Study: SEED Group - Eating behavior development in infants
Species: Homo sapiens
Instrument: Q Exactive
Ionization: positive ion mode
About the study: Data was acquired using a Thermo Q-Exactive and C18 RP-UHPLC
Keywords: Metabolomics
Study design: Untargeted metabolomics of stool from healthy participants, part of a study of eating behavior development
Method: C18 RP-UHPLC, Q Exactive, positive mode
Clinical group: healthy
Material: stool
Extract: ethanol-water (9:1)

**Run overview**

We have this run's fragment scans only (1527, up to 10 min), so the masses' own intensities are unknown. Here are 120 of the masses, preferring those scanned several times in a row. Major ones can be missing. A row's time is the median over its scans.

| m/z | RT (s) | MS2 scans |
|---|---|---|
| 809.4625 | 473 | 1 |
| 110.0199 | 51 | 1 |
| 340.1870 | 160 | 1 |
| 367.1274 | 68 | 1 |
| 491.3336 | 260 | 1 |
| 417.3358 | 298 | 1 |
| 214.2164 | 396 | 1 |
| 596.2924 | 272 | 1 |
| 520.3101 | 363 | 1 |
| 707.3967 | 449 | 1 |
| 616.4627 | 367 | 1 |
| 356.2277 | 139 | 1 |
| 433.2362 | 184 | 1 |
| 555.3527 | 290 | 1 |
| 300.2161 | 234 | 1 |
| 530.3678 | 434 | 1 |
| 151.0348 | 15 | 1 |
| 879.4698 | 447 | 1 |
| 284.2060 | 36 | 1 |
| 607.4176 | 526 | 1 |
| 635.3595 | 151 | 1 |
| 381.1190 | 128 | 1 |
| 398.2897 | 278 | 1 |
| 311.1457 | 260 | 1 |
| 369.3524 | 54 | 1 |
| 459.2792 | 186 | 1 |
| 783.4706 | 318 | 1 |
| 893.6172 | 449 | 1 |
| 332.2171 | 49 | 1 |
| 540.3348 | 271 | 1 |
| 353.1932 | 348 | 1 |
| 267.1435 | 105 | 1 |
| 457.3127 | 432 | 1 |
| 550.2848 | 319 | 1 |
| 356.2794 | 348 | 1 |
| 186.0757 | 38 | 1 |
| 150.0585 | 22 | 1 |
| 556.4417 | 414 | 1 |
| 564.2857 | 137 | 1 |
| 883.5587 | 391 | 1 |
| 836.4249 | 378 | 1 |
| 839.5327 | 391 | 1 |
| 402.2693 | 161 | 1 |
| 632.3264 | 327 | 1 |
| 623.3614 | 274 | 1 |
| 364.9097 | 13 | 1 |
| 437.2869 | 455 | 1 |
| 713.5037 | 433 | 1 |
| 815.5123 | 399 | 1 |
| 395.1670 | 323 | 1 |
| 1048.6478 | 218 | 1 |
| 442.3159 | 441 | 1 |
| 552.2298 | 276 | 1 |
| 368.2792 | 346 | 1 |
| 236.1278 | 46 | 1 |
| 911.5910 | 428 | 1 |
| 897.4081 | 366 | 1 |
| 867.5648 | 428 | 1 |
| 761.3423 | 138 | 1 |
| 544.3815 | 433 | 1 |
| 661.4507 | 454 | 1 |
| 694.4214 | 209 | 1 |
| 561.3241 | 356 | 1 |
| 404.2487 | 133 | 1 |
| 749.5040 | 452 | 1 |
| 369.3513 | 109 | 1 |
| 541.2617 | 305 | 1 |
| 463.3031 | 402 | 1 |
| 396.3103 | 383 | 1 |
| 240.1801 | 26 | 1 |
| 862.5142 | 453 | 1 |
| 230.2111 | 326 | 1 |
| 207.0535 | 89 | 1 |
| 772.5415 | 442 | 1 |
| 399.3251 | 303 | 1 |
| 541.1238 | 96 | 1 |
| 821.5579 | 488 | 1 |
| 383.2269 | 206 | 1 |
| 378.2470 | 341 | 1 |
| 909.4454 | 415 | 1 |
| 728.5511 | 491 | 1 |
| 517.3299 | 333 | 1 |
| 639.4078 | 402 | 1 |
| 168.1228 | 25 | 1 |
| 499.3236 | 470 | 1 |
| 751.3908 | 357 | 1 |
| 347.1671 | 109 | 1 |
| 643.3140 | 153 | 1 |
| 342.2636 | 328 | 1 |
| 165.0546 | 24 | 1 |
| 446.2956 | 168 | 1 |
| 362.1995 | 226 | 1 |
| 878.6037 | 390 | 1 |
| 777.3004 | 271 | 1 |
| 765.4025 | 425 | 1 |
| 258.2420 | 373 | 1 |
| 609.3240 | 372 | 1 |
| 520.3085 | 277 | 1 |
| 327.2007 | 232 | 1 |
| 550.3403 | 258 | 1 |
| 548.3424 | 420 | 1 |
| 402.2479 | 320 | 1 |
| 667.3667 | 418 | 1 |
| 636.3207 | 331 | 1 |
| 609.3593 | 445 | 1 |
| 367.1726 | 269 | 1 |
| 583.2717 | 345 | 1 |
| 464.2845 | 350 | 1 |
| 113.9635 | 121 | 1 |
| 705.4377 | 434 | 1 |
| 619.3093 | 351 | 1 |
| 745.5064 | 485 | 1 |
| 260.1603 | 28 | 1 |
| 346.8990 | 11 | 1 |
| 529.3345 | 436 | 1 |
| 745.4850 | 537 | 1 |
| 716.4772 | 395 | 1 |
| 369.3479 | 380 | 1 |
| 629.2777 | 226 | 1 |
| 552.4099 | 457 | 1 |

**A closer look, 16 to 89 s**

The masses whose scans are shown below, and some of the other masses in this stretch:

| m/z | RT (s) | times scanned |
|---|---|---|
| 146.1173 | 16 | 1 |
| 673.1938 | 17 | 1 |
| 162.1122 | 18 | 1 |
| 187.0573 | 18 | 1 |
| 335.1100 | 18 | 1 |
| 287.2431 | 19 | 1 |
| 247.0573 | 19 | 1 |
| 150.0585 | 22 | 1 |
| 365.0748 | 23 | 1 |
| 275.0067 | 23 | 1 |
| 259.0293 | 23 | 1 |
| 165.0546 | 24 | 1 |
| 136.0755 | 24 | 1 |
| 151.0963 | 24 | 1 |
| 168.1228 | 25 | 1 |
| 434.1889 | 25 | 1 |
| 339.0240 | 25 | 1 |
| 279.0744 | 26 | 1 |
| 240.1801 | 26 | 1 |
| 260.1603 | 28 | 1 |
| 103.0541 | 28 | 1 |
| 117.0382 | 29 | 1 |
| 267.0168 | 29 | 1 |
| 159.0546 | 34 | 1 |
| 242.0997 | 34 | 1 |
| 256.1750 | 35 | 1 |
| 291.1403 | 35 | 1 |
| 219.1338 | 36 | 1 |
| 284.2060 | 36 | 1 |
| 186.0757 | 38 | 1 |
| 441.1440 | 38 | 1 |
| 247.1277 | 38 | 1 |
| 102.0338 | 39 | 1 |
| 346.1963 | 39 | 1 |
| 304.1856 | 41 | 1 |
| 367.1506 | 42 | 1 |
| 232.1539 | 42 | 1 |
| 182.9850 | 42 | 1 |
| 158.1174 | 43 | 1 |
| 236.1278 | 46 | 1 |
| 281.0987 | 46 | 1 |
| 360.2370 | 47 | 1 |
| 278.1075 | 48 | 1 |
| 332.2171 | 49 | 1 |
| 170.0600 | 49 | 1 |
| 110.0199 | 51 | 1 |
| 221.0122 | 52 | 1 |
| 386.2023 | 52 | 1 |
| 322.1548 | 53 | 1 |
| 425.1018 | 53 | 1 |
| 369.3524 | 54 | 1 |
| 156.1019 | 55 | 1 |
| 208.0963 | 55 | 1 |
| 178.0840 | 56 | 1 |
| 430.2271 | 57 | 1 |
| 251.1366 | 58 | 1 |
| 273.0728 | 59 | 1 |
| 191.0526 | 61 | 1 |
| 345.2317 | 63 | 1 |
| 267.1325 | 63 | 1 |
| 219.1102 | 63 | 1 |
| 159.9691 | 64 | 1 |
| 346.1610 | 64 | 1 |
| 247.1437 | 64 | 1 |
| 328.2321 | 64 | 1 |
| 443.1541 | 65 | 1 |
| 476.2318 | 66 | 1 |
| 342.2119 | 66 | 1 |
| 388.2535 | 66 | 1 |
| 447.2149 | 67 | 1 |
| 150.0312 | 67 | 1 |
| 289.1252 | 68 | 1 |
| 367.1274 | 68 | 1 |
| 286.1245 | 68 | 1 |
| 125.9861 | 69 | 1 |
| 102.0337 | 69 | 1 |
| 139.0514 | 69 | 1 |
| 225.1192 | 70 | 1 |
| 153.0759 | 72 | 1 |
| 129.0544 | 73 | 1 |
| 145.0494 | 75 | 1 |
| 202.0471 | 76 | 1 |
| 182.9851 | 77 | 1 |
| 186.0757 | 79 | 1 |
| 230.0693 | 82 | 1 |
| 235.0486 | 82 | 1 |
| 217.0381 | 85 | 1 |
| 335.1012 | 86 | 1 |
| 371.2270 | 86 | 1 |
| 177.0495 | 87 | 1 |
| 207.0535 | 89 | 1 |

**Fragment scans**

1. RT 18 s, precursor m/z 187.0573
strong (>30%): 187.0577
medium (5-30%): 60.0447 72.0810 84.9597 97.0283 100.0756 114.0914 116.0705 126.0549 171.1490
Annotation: No confident match or formula.

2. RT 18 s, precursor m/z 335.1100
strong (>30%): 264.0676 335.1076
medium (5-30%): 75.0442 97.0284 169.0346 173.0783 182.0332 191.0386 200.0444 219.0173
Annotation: Small ions: 97.0284 C5H5O2+, 75.0442 C3H7O2+.

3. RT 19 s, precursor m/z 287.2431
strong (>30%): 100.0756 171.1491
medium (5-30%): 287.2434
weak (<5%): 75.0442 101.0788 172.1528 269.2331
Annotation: [M+H]+ of C14H30N4O2, probably N1,N12-Diacetylspermine, CC(=O)NCCCNCCCCNCCCNC(C)=O. Likely class: Carboximidic acids and derivatives.
Ranked candidates for C14H30N4O2 [M+H]+:
- N1,N12-Diacetylspermine, CC(=O)NCCCNCCCCNCCCNC(C)=O: 73%
- not listed: 27%
Fragment ions:
- 287.2434 C14H31N4O2+ precursor
- 269.2331 C14H29N4O+ (H2O lost)
- 171.1491 C9H19N2O+ from *CCCCNCCCNC(C)=O
- 100.0756 C5H10NO+ from *CCCNC(C)=O

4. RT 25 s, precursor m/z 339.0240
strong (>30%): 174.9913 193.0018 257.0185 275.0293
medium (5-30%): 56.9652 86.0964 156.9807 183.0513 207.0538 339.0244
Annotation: Small ions: 86.0964 C5H12N+.

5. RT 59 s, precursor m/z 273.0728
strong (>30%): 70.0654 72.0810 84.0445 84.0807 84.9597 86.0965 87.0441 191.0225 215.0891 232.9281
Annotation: Small ions: 87.0441 C4H7O2+, 86.0965 C5H12N+, 84.0807 C5H10N+, 84.0445 C4H6NO+, 72.0810 C4H10N+, 70.0654 C4H8N+.

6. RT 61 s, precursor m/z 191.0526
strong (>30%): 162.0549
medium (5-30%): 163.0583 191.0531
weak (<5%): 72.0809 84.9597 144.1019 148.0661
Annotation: Ion C10H8NO3+, likely [M+H]+ of C10H7NO3; structure open. The selected precursor is its M+1 isotope peak.

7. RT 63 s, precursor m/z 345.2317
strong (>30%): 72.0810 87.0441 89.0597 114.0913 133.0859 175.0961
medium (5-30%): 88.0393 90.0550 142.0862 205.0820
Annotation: Small ions: 142.0862 C7H12NO2+, 114.0913 C6H12NO+, 90.0550 C3H8NO2+, 89.0597 C4H9O2+, 88.0393 C3H6NO2+, 87.0441 C4H7O2+, 72.0810 C4H10N+.

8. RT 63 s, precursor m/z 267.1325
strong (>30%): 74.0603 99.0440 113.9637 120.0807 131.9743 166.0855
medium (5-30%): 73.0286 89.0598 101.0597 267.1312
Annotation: Composition C13H19N2O4+; not identified further. Likely class: Carboxylic acids and derivatives.
Fragment ions:
- 267.1312 C13H19N2O4+ precursor
- 166.0855 C9H12NO2+
- 120.0807 C8H10N+
- 101.0597 C5H9O2+
- 99.0440 C5H7O2+
- 89.0598 C4H9O2+
- 74.0603 C3H8NO+
- 73.0286 C3H5O2+

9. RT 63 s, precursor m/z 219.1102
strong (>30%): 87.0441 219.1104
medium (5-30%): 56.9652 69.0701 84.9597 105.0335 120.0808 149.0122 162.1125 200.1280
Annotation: Composition C10H16N2NaO2+; not identified further. This ion alone may not settle the call.
Fragment ions:
- 219.1104 C10H16N2NaO2+ precursor
- 120.0808 C8H10N+ (C2H6NNaO2 lost)
- 105.0335 C7H5O+
- 87.0441 C4H7O2+
- 69.0701 C5H9+

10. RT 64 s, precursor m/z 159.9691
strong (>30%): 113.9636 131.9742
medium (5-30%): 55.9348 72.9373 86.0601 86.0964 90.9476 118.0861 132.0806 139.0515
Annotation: Reads as inorganic or metal-containing ion.

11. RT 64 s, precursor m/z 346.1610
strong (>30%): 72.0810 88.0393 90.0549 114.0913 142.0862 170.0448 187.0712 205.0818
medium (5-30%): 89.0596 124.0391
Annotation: Ion C14H24N3O7+, likely [M+H]+ of C14H23N3O7; structure open. Likely class: Polypeptides.
Ranked candidates for C14H23N3O7 [M+H]+:
- CC(=O)NC(C(=O)NC(CC(=O)O)C(=O)NC(C)C(=O)O)C(C)C (in silico): 22%
- CC(=O)NC(C(=O)NC(C)C(=O)NC(CC(=O)O)C(=O)O)C(C)C: 3%
- not listed: 75%
Fragment ions:
- 205.0818 C7H13N2O5+
- 187.0712 C7H11N2O4+
- 170.0448 C7H8NO4+
- 142.0862 C7H12NO2+
- 124.0391 C6H6NO2+
- 114.0913 C6H12NO+
- 90.0549 C3H8NO2+
- 89.0596 C4H9O2+
- 88.0393 C3H6NO2+
- 72.0810 C4H10N+

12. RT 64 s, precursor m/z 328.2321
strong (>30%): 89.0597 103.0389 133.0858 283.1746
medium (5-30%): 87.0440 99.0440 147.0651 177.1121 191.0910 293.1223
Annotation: Ion C14H34NO7+, likely [M+NH4]+ of C14H30O7; structure open. Likely class: Organooxygen compounds.
Ranked candidates for C14H30O7 [M+NH4]+:
- CCOCCOCCOCCOCCOCCOCCO: 38%
- CCC(O)COCCOCCOCCOCCOCCO: 4%
- not listed: 58%
Fragment ions:
- 283.1746 C12H27O7+ (C2H7N lost)
- 177.1121 C8H17O4+
- 147.0651 C6H11O4+
- 103.0389 C4H7O3+
- 99.0440 C5H7O2+
- 89.0597 C4H9O2+
- 87.0440 C4H7O2+

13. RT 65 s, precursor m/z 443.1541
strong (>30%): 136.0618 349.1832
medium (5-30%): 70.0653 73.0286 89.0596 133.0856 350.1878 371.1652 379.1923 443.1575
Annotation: Best ion formula, uncertain: C19H24N4NaO7+. This ion alone may not settle the call. Much of the strong signal is not assigned to this ion.

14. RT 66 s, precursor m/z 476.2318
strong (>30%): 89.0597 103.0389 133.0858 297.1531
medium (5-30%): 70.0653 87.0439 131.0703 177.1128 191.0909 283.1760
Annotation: Small ions: 131.0703 C6H11O3+, 103.0389 C4H7O3+, 89.0597 C4H9O2+, 87.0439 C4H7O2+, 70.0653 C4H8N+. Tentative formulas, best first: C18H38NO13+, score 0.20.

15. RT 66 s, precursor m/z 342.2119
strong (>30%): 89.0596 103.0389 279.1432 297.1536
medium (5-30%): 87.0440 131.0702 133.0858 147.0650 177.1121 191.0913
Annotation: [M+NH4]+ of C14H28O8; a weak lead is CCOC(=O)COCCOCCOCCOCCOCCO or something close to it.
Ranked candidates for C14H28O8 [M+NH4]+:
- CCOC(=O)COCCOCCOCCOCCOCCO: 42%
- not listed: 58%
Fragment ions:
- 297.1536 C12H25O8+ (C2H7N lost)
- 279.1432 C12H23O7+
- 177.1121 C8H17O4+
- 147.0650 C6H11O4+
- 131.0702 C6H11O3+
- 103.0389 C4H7O3+
- 89.0596 C4H9O2+
- 87.0440 C4H7O2+

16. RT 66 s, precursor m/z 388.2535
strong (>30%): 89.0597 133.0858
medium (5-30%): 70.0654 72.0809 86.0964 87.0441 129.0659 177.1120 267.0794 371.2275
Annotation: Composition C16H38NO9+; not identified further. Likely class: Organooxygen compounds.
Fragment ions:
- 371.2275 C16H35O9+ (NH3 lost)
- 177.1120 C8H17O4+
- 89.0597 C4H9O2+
- 87.0441 C4H7O2+

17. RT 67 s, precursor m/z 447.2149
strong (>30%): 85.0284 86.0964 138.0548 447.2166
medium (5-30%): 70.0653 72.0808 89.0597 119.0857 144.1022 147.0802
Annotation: Small ions: 144.1022 C7H14NO2+, 138.0548 C7H8NO2+, 119.0857 C9H11+, 89.0597 C4H9O2+, 86.0964 C5H12N+, 85.0284 C4H5O2+, 72.0808 C4H10N+, 70.0653 C4H8N+. Tentative formulas, best first: C20H35N2O7S+, score 0.19.

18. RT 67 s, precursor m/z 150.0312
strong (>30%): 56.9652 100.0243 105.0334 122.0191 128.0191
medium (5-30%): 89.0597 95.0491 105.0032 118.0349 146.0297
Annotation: Small ions: 89.0597 C4H9O2+.

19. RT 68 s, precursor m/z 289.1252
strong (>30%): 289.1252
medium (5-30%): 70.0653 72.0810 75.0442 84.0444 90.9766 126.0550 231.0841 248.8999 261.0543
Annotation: Small ions: 126.0550 C6H8NO2+, 84.0444 C4H6NO+, 75.0442 C3H7O2+, 72.0810 C4H10N+, 70.0653 C4H8N+.

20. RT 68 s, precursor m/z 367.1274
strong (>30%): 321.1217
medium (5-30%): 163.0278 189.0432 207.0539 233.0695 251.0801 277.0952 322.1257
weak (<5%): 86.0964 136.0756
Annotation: Mass differences fit CH2O2 to 321.1217. Tentative formulas, best first: C12H23N4O7S+, score 0.26.

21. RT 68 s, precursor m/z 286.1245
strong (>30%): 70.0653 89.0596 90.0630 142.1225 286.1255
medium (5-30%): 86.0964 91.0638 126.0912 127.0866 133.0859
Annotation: Small ions: 142.1225 C8H16NO+, 126.0912 C7H12NO+, 89.0596 C4H9O2+, 86.0964 C5H12N+, 70.0653 C4H8N+.

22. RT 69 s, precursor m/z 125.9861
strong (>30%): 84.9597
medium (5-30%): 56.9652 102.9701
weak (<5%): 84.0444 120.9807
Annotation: Probably not a sample metabolite as such: calcium adduct ion, CaC3H4NO2+.

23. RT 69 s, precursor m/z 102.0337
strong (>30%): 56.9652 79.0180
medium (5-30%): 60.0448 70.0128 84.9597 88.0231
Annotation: Unknown.

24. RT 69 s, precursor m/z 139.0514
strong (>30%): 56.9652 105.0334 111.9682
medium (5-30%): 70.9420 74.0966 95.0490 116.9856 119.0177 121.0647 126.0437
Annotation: Small ions: 95.0490 C6H7O+.

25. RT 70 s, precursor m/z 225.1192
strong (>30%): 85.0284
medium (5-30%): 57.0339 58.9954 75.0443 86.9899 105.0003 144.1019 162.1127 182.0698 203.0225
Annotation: Small ions: 162.1127 C7H16NO3+, 144.1019 C7H14NO2+, 85.0284 C4H5O2+, 75.0443 C3H7O2+.

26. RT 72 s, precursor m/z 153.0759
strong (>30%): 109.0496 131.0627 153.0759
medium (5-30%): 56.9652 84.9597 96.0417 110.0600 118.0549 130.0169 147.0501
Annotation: Small ions: 110.0600 C6H8NO+, 109.0496 C3H9O4+.

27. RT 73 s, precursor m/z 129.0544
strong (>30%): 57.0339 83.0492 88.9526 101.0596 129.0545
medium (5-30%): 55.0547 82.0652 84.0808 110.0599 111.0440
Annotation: Mass differences fit H2O to 111.0440, CO to 101.0596, CH2O2 to 83.0492, C2H2O3 to 55.0547. Small ions: 111.0440 C6H7O2+, 101.0596 C5H9O2+, 83.0492 C5H7O+, 57.0339 C3H5O+, 55.0547 C4H7+.

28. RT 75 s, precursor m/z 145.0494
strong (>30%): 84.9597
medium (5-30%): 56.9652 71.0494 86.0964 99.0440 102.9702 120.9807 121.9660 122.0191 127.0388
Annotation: Best ion formula, uncertain: C6H9O4+. Much of the strong signal is not assigned to this ion.

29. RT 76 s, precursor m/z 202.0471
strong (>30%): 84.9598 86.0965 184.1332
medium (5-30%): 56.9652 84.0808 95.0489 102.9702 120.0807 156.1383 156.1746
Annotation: Best ion formula, uncertain: C9H9NNaO3+. Much of the strong signal is not assigned to this ion.

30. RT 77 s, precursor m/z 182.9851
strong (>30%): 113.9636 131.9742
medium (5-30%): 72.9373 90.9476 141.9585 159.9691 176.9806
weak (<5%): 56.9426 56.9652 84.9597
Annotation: Reads as inorganic or metal-containing ion.

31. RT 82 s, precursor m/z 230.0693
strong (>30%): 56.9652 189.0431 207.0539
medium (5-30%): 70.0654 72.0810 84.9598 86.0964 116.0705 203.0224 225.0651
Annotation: Small ions: 116.0705 C5H10NO2+, 86.0964 C5H12N+, 72.0810 C4H10N+, 70.0654 C4H8N+.

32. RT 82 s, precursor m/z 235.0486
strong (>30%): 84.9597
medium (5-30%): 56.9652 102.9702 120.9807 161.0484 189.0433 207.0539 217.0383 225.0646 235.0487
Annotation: Probably not a sample metabolite as such: calcium adduct ion, CaC7H15O6+.

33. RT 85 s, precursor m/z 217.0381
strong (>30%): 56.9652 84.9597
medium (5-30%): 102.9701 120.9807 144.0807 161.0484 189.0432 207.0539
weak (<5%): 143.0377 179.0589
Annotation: Probably not a sample metabolite as such: calcium adduct ion, CaC7H13O5+.

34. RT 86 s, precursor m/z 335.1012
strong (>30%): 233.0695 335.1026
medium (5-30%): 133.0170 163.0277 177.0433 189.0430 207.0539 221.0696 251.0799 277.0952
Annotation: Reads as metal adduct ion.

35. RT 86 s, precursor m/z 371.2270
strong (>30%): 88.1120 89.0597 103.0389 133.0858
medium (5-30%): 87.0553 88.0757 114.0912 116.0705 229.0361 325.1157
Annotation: [M+H]+ of C16H34O9, probably Octaethylene glycol, OCCOCCOCCOCCOCCOCCOCCOCCO.
Ranked candidates for C16H34O9 [M+H]+:
- Octaethylene glycol, OCCOCCOCCOCCOCCOCCOCCOCCO: 79%
- not listed: 21%
Fragment ions:
- 103.0389 C4H7O3+
- 89.0597 C4H9O2+ from *CCOCCO

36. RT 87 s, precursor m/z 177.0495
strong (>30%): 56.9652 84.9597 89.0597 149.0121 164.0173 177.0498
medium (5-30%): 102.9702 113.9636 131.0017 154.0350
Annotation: Unassigned.

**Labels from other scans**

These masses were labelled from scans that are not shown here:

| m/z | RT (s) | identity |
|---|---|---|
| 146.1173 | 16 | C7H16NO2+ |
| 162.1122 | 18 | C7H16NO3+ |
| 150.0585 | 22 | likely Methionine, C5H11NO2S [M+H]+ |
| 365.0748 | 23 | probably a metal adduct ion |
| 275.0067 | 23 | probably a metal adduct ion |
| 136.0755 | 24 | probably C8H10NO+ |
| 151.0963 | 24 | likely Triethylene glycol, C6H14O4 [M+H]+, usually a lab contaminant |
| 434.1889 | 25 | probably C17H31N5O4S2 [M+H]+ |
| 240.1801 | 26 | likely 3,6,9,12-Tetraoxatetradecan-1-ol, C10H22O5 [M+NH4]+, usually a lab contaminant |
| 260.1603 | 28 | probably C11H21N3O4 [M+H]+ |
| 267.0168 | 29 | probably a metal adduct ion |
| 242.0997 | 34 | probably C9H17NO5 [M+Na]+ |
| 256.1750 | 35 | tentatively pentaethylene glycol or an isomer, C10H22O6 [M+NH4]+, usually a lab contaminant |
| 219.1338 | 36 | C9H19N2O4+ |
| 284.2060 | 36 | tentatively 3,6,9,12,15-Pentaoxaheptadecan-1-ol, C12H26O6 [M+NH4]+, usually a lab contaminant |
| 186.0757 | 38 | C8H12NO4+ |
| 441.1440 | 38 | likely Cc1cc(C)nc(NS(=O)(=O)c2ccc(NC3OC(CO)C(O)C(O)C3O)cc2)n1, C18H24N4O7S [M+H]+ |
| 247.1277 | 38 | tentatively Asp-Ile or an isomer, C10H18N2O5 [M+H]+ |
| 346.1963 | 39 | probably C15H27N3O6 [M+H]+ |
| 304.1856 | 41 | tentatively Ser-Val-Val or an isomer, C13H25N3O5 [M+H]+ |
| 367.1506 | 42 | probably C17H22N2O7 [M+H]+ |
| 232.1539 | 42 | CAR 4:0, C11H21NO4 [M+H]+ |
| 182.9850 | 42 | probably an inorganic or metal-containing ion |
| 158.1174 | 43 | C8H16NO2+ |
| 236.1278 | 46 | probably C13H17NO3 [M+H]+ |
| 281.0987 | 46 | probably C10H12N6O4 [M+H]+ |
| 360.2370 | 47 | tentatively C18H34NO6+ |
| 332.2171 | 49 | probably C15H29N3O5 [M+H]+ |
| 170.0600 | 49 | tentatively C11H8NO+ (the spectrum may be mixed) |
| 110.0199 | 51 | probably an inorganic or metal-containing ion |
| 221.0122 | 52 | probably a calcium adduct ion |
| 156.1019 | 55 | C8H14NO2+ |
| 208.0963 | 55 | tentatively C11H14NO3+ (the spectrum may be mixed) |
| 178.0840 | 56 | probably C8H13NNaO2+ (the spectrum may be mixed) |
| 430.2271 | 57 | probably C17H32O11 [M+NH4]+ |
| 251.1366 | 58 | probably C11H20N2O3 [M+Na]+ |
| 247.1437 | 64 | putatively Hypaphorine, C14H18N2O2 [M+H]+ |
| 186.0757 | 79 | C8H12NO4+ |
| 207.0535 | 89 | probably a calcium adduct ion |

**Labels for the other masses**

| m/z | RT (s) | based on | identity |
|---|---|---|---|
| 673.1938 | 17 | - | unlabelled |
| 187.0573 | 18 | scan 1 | unlabelled |
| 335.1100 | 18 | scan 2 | unlabelled |
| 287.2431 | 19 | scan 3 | likely N1,N12-Diacetylspermine, C14H30N4O2 [M+H]+ |
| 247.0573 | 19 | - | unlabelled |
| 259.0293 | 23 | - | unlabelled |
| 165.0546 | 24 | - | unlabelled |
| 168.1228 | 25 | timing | probably [M+NH4]+ of the molecule that gives 151.0963 (likely Triethylene glycol), usually a lab contaminant |
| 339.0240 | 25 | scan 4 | unlabelled |
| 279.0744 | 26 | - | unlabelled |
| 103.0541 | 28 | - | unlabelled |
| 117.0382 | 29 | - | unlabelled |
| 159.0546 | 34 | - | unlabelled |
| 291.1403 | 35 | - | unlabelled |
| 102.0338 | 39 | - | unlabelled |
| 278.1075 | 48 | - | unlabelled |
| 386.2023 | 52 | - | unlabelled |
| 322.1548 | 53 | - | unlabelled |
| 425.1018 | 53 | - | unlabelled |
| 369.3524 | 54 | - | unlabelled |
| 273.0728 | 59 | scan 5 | unlabelled |
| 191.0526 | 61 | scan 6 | perhaps an isotope peak of C10H8NO3+ |
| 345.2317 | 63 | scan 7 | unlabelled |
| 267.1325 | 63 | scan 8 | C13H19N2O4+ |
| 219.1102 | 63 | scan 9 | probably C10H16N2NaO2+ |
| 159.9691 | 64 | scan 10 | probably an inorganic or metal-containing ion |
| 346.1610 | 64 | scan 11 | probably C14H23N3O7 [M+H]+ |
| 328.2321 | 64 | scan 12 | probably C14H30O7 [M+NH4]+ |
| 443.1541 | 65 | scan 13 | tentatively C19H24N4NaO7+ (the spectrum may be mixed) |
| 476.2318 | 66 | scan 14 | unlabelled |
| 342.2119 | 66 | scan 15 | tentatively CCOC(=O)COCCOCCOCCOCCOCCO or an isomer, C14H28O8 [M+NH4]+, usually a lab contaminant |
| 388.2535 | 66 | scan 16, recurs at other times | C16H38NO9+ (perhaps background, or a peak's tail) |
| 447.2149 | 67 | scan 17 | unlabelled |
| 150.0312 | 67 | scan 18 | unlabelled |
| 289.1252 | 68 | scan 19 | unlabelled |
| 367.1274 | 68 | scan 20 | unlabelled |
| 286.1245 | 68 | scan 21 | unlabelled |
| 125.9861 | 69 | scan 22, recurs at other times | probably a calcium adduct ion (perhaps background, or a peak's tail) |
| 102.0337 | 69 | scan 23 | unlabelled |
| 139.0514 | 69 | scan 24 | unlabelled |
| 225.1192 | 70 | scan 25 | unlabelled |
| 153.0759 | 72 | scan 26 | unlabelled |
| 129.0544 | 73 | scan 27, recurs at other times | unlabelled (perhaps background, or a peak's tail) |
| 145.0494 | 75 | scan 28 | tentatively C6H9O4+ (the spectrum may be mixed) |
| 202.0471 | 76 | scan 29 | tentatively C9H9NNaO3+ (the spectrum may be mixed) |
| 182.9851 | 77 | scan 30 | probably an inorganic or metal-containing ion |
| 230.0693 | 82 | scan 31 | unlabelled |
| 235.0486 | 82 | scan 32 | probably a calcium adduct ion |
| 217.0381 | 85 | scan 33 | probably a calcium adduct ion |
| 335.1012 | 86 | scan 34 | probably a metal adduct ion |
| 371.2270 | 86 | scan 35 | likely Octaethylene glycol, C16H34O9 [M+H]+, usually a lab contaminant |
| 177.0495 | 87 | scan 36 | unlabelled |

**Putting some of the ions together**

- At 24 s, 2 masses probably come from one molecule, likely Triethylene glycol (C6H14O4), usually a lab contaminant: 151.0963 [M+H]+ and 168.1228 [M+NH4]+.